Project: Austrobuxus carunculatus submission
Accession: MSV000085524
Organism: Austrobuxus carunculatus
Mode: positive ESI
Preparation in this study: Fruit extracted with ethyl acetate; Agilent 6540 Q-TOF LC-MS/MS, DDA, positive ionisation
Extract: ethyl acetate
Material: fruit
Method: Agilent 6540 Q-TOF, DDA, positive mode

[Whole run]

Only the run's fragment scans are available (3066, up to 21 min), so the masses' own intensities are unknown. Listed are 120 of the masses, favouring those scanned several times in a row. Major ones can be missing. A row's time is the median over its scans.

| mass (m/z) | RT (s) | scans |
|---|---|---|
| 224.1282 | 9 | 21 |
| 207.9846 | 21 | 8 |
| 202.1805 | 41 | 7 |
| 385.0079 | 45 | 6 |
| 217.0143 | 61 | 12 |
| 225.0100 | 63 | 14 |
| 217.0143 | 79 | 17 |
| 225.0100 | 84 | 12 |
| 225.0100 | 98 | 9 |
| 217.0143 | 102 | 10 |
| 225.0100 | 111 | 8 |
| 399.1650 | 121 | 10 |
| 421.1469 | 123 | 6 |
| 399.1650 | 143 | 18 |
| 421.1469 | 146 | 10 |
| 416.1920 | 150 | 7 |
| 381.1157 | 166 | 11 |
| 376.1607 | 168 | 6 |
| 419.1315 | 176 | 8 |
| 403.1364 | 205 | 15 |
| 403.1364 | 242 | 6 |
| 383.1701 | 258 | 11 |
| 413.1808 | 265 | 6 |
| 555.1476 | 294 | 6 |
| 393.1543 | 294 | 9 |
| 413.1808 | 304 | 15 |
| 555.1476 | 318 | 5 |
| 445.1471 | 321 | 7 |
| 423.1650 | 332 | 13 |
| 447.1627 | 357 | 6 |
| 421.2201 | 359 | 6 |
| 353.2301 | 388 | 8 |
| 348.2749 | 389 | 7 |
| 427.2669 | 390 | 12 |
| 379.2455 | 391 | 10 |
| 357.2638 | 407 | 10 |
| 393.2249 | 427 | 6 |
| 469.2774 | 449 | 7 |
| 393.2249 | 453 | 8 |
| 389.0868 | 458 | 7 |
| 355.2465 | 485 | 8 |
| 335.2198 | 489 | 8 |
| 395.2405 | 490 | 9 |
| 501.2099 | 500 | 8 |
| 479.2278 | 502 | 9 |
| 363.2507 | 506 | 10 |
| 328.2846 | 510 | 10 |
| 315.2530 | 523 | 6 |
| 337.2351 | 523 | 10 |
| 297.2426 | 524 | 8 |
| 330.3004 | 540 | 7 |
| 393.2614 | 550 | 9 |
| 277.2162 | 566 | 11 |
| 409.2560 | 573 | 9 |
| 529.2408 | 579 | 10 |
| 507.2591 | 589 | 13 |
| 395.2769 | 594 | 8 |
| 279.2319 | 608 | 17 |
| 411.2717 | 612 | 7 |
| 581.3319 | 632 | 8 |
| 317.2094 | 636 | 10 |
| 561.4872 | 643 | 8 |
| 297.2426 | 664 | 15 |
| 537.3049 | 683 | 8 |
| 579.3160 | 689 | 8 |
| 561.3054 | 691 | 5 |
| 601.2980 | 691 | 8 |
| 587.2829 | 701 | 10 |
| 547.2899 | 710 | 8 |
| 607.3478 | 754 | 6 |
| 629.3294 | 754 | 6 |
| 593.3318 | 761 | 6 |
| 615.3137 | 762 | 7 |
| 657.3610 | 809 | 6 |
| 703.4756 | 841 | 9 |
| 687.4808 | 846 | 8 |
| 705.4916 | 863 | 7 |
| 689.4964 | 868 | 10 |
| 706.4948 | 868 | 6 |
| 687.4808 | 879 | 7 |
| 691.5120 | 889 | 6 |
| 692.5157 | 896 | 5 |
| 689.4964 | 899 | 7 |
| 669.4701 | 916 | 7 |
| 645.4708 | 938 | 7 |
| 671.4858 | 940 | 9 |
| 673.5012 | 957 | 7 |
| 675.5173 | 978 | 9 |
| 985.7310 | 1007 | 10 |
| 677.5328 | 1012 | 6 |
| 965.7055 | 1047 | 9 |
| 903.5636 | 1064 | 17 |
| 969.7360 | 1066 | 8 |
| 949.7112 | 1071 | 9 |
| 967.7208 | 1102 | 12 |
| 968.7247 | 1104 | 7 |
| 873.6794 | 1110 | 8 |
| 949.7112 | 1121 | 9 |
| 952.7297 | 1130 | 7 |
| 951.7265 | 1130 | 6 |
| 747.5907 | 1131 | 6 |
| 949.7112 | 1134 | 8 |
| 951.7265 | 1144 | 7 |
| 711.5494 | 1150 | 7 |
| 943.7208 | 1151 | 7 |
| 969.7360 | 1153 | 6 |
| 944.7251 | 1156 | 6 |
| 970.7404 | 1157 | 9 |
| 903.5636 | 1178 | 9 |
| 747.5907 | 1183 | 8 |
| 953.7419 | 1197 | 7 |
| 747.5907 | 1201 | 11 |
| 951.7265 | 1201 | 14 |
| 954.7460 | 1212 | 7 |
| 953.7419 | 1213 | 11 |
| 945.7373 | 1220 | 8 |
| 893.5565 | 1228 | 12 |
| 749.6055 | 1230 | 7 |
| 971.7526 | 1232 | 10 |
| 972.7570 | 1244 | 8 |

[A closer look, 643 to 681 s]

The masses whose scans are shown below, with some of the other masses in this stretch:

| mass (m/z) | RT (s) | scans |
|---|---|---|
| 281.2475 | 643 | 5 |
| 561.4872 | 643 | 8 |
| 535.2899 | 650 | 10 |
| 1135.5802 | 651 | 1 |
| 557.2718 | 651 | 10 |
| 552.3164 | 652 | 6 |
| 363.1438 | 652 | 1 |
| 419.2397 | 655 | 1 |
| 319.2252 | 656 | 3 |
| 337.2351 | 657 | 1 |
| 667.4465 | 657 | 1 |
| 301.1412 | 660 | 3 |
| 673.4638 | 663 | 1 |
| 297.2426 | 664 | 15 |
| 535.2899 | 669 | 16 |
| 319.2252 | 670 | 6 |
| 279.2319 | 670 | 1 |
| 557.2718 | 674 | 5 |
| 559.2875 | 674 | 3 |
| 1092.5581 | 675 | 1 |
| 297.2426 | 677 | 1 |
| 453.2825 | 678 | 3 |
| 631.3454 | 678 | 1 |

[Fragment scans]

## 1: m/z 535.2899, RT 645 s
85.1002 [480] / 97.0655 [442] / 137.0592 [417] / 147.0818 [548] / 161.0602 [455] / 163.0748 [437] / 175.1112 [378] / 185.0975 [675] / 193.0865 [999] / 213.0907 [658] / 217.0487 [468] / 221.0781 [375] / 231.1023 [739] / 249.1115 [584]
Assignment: Ion formula probably C29H43O9+. Confidence 0.84.
Assigned peaks:
85.1002 C6H13+
97.0655 C6H9O+
137.0592 C8H9O2+
161.0602 C10H9O2+
163.0748 C10H11O2+
175.1112 C12H15O+
193.0865 C11H13O3+
213.0907 C14H13O2+
217.0487 C12H9O4+
249.1115 C14H17O4+

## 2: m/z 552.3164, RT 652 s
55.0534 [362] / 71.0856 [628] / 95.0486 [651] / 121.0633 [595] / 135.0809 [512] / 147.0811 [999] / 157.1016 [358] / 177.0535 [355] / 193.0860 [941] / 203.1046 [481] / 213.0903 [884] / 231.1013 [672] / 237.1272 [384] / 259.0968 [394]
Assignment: Ion formula probably C29H46NO9+. Confidence 0.62.
Assigned peaks:
55.0534 C4H7+
71.0856 C5H11+
95.0486 C6H7O+
135.0809 C9H11O+
147.0811 C10H11O+
157.1016 C12H13+
177.0535 C10H9O3+
193.0860 C11H13O3+
213.0903 C14H13O2+
231.1013 C14H15O3+
237.1272 C17H17O+
259.0968 C15H15O4+

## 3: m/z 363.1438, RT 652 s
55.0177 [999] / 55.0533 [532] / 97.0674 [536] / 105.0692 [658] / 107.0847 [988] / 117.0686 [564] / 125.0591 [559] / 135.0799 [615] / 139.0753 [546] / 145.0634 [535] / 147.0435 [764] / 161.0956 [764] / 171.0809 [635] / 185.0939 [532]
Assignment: Ion formula C19H23O7+; adduct and structure open. Confidence 0.98.
Assigned peaks:
55.0177 C3H3O+
55.0533 C4H7+
105.0692 C8H9+
107.0847 C8H11+
125.0591 C7H9O2+
135.0799 C9H11O+
139.0753 C8H11O2+
147.0435 C9H7O2+
161.0956 C11H13O+
171.0809 C12H11O+ loss of C7H12O6

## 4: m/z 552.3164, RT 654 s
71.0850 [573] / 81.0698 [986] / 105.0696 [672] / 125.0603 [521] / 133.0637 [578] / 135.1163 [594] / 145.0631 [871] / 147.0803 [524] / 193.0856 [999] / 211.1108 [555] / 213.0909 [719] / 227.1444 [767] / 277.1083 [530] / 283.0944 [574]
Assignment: Ion formula probably C29H46NO9+. Confidence 0.60.
Assigned peaks:
71.0850 C5H11+
81.0698 C6H9+
105.0696 C8H9+
125.0603 C7H9O2+
133.0637 C9H9O+
135.1163 C10H15+
147.0803 C10H11O+
193.0856 C11H13O3+
211.1108 C15H15O+
213.0909 C14H13O2+

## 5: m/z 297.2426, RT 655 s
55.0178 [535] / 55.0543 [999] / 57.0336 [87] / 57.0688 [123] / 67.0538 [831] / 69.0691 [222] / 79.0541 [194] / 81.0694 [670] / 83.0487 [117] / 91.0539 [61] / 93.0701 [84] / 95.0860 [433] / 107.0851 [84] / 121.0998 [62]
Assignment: Tentatively the lipid FA 18:2;O (C18H32O3, [M+H]+). Confidence 0.66.
Assigned peaks:
55.0178 C3H3O+
55.0543 C4H7+
57.0336 C3H5O+
57.0688 C4H9+
67.0538 C5H7+
69.0691 C5H9+
79.0541 C6H7+
81.0694 C6H9+
83.0487 C5H7O+
91.0539 C7H7+
93.0701 C7H9+
95.0860 C7H11+
107.0851 C8H11+ loss of C10H22O3

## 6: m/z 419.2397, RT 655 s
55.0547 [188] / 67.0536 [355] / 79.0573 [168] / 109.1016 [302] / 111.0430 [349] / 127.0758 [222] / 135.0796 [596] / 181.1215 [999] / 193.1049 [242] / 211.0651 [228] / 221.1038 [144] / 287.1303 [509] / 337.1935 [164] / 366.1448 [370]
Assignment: By mass alone: 109.1016 C8H13+, 67.0536 C5H7+, 55.0547 C4H7+.

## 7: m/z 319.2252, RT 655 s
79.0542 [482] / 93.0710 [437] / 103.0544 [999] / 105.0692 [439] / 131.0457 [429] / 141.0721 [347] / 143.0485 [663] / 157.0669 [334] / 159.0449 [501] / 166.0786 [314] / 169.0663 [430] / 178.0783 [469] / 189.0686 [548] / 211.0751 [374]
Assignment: Ion formula C18H32NaO3+; adduct and structure open. Another ion of the same compound would help confirm this.

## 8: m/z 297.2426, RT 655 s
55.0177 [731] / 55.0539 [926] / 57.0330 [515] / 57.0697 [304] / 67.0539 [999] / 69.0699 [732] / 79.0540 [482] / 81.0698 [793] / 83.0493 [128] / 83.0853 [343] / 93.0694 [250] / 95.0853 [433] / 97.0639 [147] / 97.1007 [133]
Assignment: Tentatively the lipid FA 18:2;O (C18H32O3, [M+H]+). Confidence 0.67.
Assigned peaks:
55.0177 C3H3O+
55.0539 C4H7+
57.0330 C3H5O+
57.0697 C4H9+
67.0539 C5H7+
69.0699 C5H9+
79.0540 C6H7+
81.0698 C6H9+
83.0493 C5H7O+
83.0853 C6H11+
93.0694 C7H9+
95.0853 C7H11+
97.0639 C6H9O+
97.1007 C7H13+

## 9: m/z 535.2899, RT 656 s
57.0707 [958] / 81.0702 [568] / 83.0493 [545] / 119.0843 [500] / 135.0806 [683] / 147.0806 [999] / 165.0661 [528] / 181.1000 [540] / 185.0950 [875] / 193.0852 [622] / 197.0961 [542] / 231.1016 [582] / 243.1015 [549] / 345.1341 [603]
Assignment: Ion formula probably C29H43O9+. Confidence 0.81.
Assigned peaks:
57.0707 C4H9+
81.0702 C6H9+
83.0493 C5H7O+
135.0806 C9H11O+
147.0806 C10H11O+
181.1000 C14H13+
185.0950 C13H13O+
193.0852 C11H13O3+
197.0961 C14H13O+
231.1016 C14H15O3+
243.1015 C15H15O3+
345.1341 C19H21O6+ loss of C10H22O3

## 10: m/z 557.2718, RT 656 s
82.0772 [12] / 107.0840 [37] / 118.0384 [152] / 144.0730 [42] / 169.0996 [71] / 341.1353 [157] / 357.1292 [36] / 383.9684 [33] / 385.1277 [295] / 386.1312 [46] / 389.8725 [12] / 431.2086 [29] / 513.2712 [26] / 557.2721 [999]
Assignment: Ion formula probably C29H42NaO9+.

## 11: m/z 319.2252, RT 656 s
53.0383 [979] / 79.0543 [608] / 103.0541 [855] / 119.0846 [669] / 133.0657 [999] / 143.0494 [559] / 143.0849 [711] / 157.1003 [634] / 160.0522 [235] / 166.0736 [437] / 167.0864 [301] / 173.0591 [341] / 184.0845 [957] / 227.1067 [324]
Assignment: Ion formula C18H32NaO3+; adduct and structure open. Another ion of the same compound would help confirm this. Confidence 0.96.
Assigned peaks:
53.0383 C4H5+
79.0543 C6H7+
103.0541 C8H7+
119.0846 C9H11+
143.0849 C11H11+
157.1003 C12H13+

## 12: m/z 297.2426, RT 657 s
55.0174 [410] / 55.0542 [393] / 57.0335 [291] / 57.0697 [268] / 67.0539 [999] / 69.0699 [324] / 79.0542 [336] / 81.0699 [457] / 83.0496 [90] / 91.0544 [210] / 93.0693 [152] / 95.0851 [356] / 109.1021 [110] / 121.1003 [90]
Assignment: Tentatively the lipid FA 18:2;O (C18H32O3, [M+H]+). Confidence 0.66.
Assigned peaks:
55.0174 C3H3O+
55.0542 C4H7+
57.0335 C3H5O+
57.0697 C4H9+
67.0539 C5H7+
69.0699 C5H9+
79.0542 C6H7+
81.0699 C6H9+
83.0496 C5H7O+
91.0544 C7H7+
93.0693 C7H9+
95.0851 C7H11+
121.1003 C9H13+ loss of C9H20O3

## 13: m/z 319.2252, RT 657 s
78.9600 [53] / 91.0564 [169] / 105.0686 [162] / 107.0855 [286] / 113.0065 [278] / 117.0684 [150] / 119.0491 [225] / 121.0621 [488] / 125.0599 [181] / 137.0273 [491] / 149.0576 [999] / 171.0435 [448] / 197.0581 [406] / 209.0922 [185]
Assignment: Ion formula probably C18H32NaO3+. Another ion of the same compound would help confirm this.

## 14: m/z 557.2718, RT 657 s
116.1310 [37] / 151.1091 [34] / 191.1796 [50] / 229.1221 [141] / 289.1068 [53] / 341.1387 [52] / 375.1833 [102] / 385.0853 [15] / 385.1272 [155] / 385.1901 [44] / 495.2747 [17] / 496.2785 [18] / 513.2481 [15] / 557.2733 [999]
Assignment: Ion formula probably C29H42NaO9+. This scan alone may not settle the call.

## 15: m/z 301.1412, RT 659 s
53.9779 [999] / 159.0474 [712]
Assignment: Ion formula probably C16H22NaO4+. This scan alone may not settle the call. Some main peaks are unassigned, so the spectrum may be mixed.

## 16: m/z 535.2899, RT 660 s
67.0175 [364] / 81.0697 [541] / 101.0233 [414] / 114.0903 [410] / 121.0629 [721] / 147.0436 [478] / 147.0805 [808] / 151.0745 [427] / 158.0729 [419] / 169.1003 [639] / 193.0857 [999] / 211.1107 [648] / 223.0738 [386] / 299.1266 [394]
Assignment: Ion formula probably C29H43O9+. Confidence 0.61.
Assigned peaks:
67.0175 C4H3O+
81.0697 C6H9+
101.0233 C4H5O3+
147.0436 C9H7O2+
147.0805 C10H11O+
151.0745 C9H11O2+
158.0729 C11H10O+•
169.1003 C13H13+
193.0857 C11H13O3+
211.1107 C15H15O+
299.1266 C18H19O4+

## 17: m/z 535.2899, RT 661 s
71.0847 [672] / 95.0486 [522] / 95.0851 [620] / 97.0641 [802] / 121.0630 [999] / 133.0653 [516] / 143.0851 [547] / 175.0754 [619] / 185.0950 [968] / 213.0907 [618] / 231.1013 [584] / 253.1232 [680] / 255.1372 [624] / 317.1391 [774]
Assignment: Ion formula probably C29H43O9+. Confidence 0.60.
Assigned peaks:
71.0847 C5H11+
95.0486 C6H7O+
95.0851 C7H11+
97.0641 C6H9O+
133.0653 C9H9O+
143.0851 C11H11+
175.0754 C11H11O2+
185.0950 C13H13O+
213.0907 C14H13O2+
231.1013 C14H15O3+
255.1372 C17H19O2+
317.1391 C18H21O5+

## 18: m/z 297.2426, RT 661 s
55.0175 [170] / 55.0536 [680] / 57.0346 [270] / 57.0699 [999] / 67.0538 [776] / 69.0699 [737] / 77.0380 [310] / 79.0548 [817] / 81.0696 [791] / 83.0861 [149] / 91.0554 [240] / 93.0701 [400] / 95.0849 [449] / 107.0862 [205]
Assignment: Tentatively the lipid FA 18:2;O (C18H32O3, [M+H]+). Confidence 0.57.
Assigned peaks:
55.0175 C3H3O+
55.0536 C4H7+
57.0699 C4H9+
67.0538 C5H7+
69.0699 C5H9+
77.0380 C6H5+
79.0548 C6H7+
81.0696 C6H9+
83.0861 C6H11+
93.0701 C7H9+
95.0849 C7H11+
107.0862 C8H11+ loss of C10H22O3

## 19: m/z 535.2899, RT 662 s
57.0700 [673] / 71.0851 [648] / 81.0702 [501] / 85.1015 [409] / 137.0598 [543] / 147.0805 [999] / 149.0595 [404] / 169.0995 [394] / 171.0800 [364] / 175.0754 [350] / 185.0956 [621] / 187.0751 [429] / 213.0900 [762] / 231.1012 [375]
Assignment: Ion formula probably C29H43O9+. Confidence 0.67.
Assigned peaks:
57.0700 C4H9+
71.0851 C5H11+
81.0702 C6H9+
85.1015 C6H13+
137.0598 C8H9O2+
147.0805 C10H11O+
149.0595 C9H9O2+
171.0800 C12H11O+
175.0754 C11H11O2+
185.0956 C13H13O+
187.0751 C12H11O2+
213.0900 C14H13O2+
231.1012 C14H15O3+

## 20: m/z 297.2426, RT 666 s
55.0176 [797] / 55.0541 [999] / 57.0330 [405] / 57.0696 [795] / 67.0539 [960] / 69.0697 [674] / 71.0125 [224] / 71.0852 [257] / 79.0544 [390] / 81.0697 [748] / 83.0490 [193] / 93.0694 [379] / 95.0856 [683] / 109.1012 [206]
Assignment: Tentatively the lipid FA 18:2;O (C18H32O3, [M+H]+). Confidence 0.66.
Assigned peaks:
55.0176 C3H3O+
55.0541 C4H7+
57.0330 C3H5O+
57.0696 C4H9+
67.0539 C5H7+
69.0697 C5H9+
71.0125 C3H3O2+
71.0852 C5H11+
79.0544 C6H7+
81.0697 C6H9+
83.0490 C5H7O+
93.0694 C7H9+
95.0856 C7H11+
109.1012 C8H13+ loss of C10H20O3

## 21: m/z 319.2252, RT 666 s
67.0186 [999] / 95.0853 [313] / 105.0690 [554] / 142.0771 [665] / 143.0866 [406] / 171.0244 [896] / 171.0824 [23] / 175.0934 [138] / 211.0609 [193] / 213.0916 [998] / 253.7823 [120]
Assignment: Ion formula C18H32NaO3+; adduct and structure open. Another ion of the same compound would help confirm this.

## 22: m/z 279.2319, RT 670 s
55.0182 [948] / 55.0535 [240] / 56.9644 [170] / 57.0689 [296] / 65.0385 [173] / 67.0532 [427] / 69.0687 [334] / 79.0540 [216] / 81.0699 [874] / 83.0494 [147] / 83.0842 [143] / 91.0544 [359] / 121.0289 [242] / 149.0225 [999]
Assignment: Ion formula C18H31O2+; adduct and structure open. Confidence 1.00. Likely class: Fatty Acyls.
Assigned peaks:
55.0182 C3H3O+
55.0535 C4H7+
57.0689 C4H9+
65.0385 C5H5+
67.0532 C5H7+
79.0540 C6H7+
81.0699 C6H9+ loss of C12H22O2
83.0494 C5H7O+ loss of C13H24O
91.0544 C7H7+ loss of C11H24O2

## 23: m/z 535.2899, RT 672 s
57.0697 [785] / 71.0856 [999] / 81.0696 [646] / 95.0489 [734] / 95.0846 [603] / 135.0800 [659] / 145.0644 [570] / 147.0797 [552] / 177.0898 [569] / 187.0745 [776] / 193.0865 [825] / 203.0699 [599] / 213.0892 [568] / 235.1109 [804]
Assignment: Ion formula probably C29H43O9+. Confidence 0.63.
Assigned peaks:
57.0697 C4H9+
71.0856 C5H11+
81.0696 C6H9+
95.0489 C6H7O+
95.0846 C7H11+
135.0800 C9H11O+
145.0644 C10H9O+
147.0797 C10H11O+
177.0898 C11H13O2+
187.0745 C12H11O2+
193.0865 C11H13O3+
203.0699 C12H11O3+
235.1109 C17H15O+

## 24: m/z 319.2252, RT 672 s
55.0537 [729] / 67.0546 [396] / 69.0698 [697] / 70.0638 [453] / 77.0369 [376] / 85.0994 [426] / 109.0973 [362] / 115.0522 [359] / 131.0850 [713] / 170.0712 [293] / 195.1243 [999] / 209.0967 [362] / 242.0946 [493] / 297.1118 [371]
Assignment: By mass alone: 131.0850 C10H11+, 69.0698 C5H9+, 67.0546 C5H7+, 55.0537 C4H7+.

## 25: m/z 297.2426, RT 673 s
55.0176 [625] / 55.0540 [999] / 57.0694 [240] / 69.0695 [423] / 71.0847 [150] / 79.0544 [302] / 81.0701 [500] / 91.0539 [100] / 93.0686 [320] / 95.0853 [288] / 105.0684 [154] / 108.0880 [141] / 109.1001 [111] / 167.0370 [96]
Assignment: Tentatively the lipid FA 18:2;O (C18H32O3, [M+H]+). Confidence 0.65.
Assigned peaks:
55.0176 C3H3O+
55.0540 C4H7+
57.0694 C4H9+
69.0695 C5H9+
71.0847 C5H11+
79.0544 C6H7+
81.0701 C6H9+
91.0539 C7H7+
95.0853 C7H11+
109.1001 C8H13+ loss of C10H20O3

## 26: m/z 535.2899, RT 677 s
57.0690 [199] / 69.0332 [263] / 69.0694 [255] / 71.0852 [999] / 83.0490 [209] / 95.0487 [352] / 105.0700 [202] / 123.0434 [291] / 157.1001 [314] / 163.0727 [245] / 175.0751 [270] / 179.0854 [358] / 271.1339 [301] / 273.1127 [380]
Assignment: Ion formula probably C29H43O9+. Confidence 0.87.
Candidates for C29H42O9 [M+H]+, with the chance of each:
Helveticoside, CC1OC(OC2CCC3(C=O)C4CCC5(C)C(C6=CC(=O)OC6)CCC5(O)C4CCC3(O)C2)CC(O)C1O (11%)
not listed (89%)
Assigned peaks:
57.0690 C4H9+
69.0332 C4H5O+
69.0694 C5H9+
71.0852 C5H11+
83.0490 C5H7O+
95.0487 C6H7O+
105.0700 C8H9+
123.0434 C7H7O2+
157.1001 C12H13+
175.0751 C11H11O2+
179.0854 C14H11+
273.1127 C16H17O4+

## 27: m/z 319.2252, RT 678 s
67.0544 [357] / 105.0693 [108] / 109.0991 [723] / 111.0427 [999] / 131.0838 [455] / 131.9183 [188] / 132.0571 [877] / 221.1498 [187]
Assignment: Ion formula C18H32NaO3+; adduct and structure open. Another ion of the same compound would help confirm this.

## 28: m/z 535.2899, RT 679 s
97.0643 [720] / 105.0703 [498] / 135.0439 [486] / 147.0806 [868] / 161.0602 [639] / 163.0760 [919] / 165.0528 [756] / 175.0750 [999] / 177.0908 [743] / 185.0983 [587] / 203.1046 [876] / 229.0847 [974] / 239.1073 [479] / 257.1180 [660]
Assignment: Ion formula probably C29H43O9+. This scan alone may not settle the call. Confidence 0.85.
Assigned peaks:
97.0643 C6H9O+
105.0703 C8H9+
135.0439 C8H7O2+
147.0806 C10H11O+
161.0602 C10H9O2+
163.0760 C10H11O2+
175.0750 C11H11O2+
177.0908 C11H13O2+
229.0847 C14H13O3+
239.1073 C16H15O2+

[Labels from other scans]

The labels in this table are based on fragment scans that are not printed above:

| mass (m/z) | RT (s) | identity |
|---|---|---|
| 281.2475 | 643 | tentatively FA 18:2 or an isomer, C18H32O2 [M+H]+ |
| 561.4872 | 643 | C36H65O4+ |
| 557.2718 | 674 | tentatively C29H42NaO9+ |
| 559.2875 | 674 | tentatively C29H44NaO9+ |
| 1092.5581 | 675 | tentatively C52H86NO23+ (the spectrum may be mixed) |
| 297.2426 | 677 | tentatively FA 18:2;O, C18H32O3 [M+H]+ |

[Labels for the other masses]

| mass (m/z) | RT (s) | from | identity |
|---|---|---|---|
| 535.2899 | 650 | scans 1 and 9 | tentatively C29H43O9+ |
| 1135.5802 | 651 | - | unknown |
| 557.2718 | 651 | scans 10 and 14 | tentatively C29H42NaO9+ |
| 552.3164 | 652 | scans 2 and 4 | tentatively C29H46NO9+ |
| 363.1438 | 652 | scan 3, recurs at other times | C19H23O7+ (perhaps background, or a peak's tail) |
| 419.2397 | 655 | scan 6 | unknown |
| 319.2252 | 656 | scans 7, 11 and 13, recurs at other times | probably C18H32NaO3+ (perhaps background, or a peak's tail) |
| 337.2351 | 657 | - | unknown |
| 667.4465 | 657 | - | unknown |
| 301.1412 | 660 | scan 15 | tentatively C16H22NaO4+ (the spectrum may be mixed) |
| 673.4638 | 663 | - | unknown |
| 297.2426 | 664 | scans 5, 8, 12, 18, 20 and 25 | tentatively FA 18:2;O, C18H32O3 [M+H]+ |
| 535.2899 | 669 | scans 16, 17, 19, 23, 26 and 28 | tentatively C29H43O9+ |
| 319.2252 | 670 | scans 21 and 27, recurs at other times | probably C18H32NaO3+ (perhaps background, or a peak's tail) |
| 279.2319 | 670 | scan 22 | C18H31O2+ |
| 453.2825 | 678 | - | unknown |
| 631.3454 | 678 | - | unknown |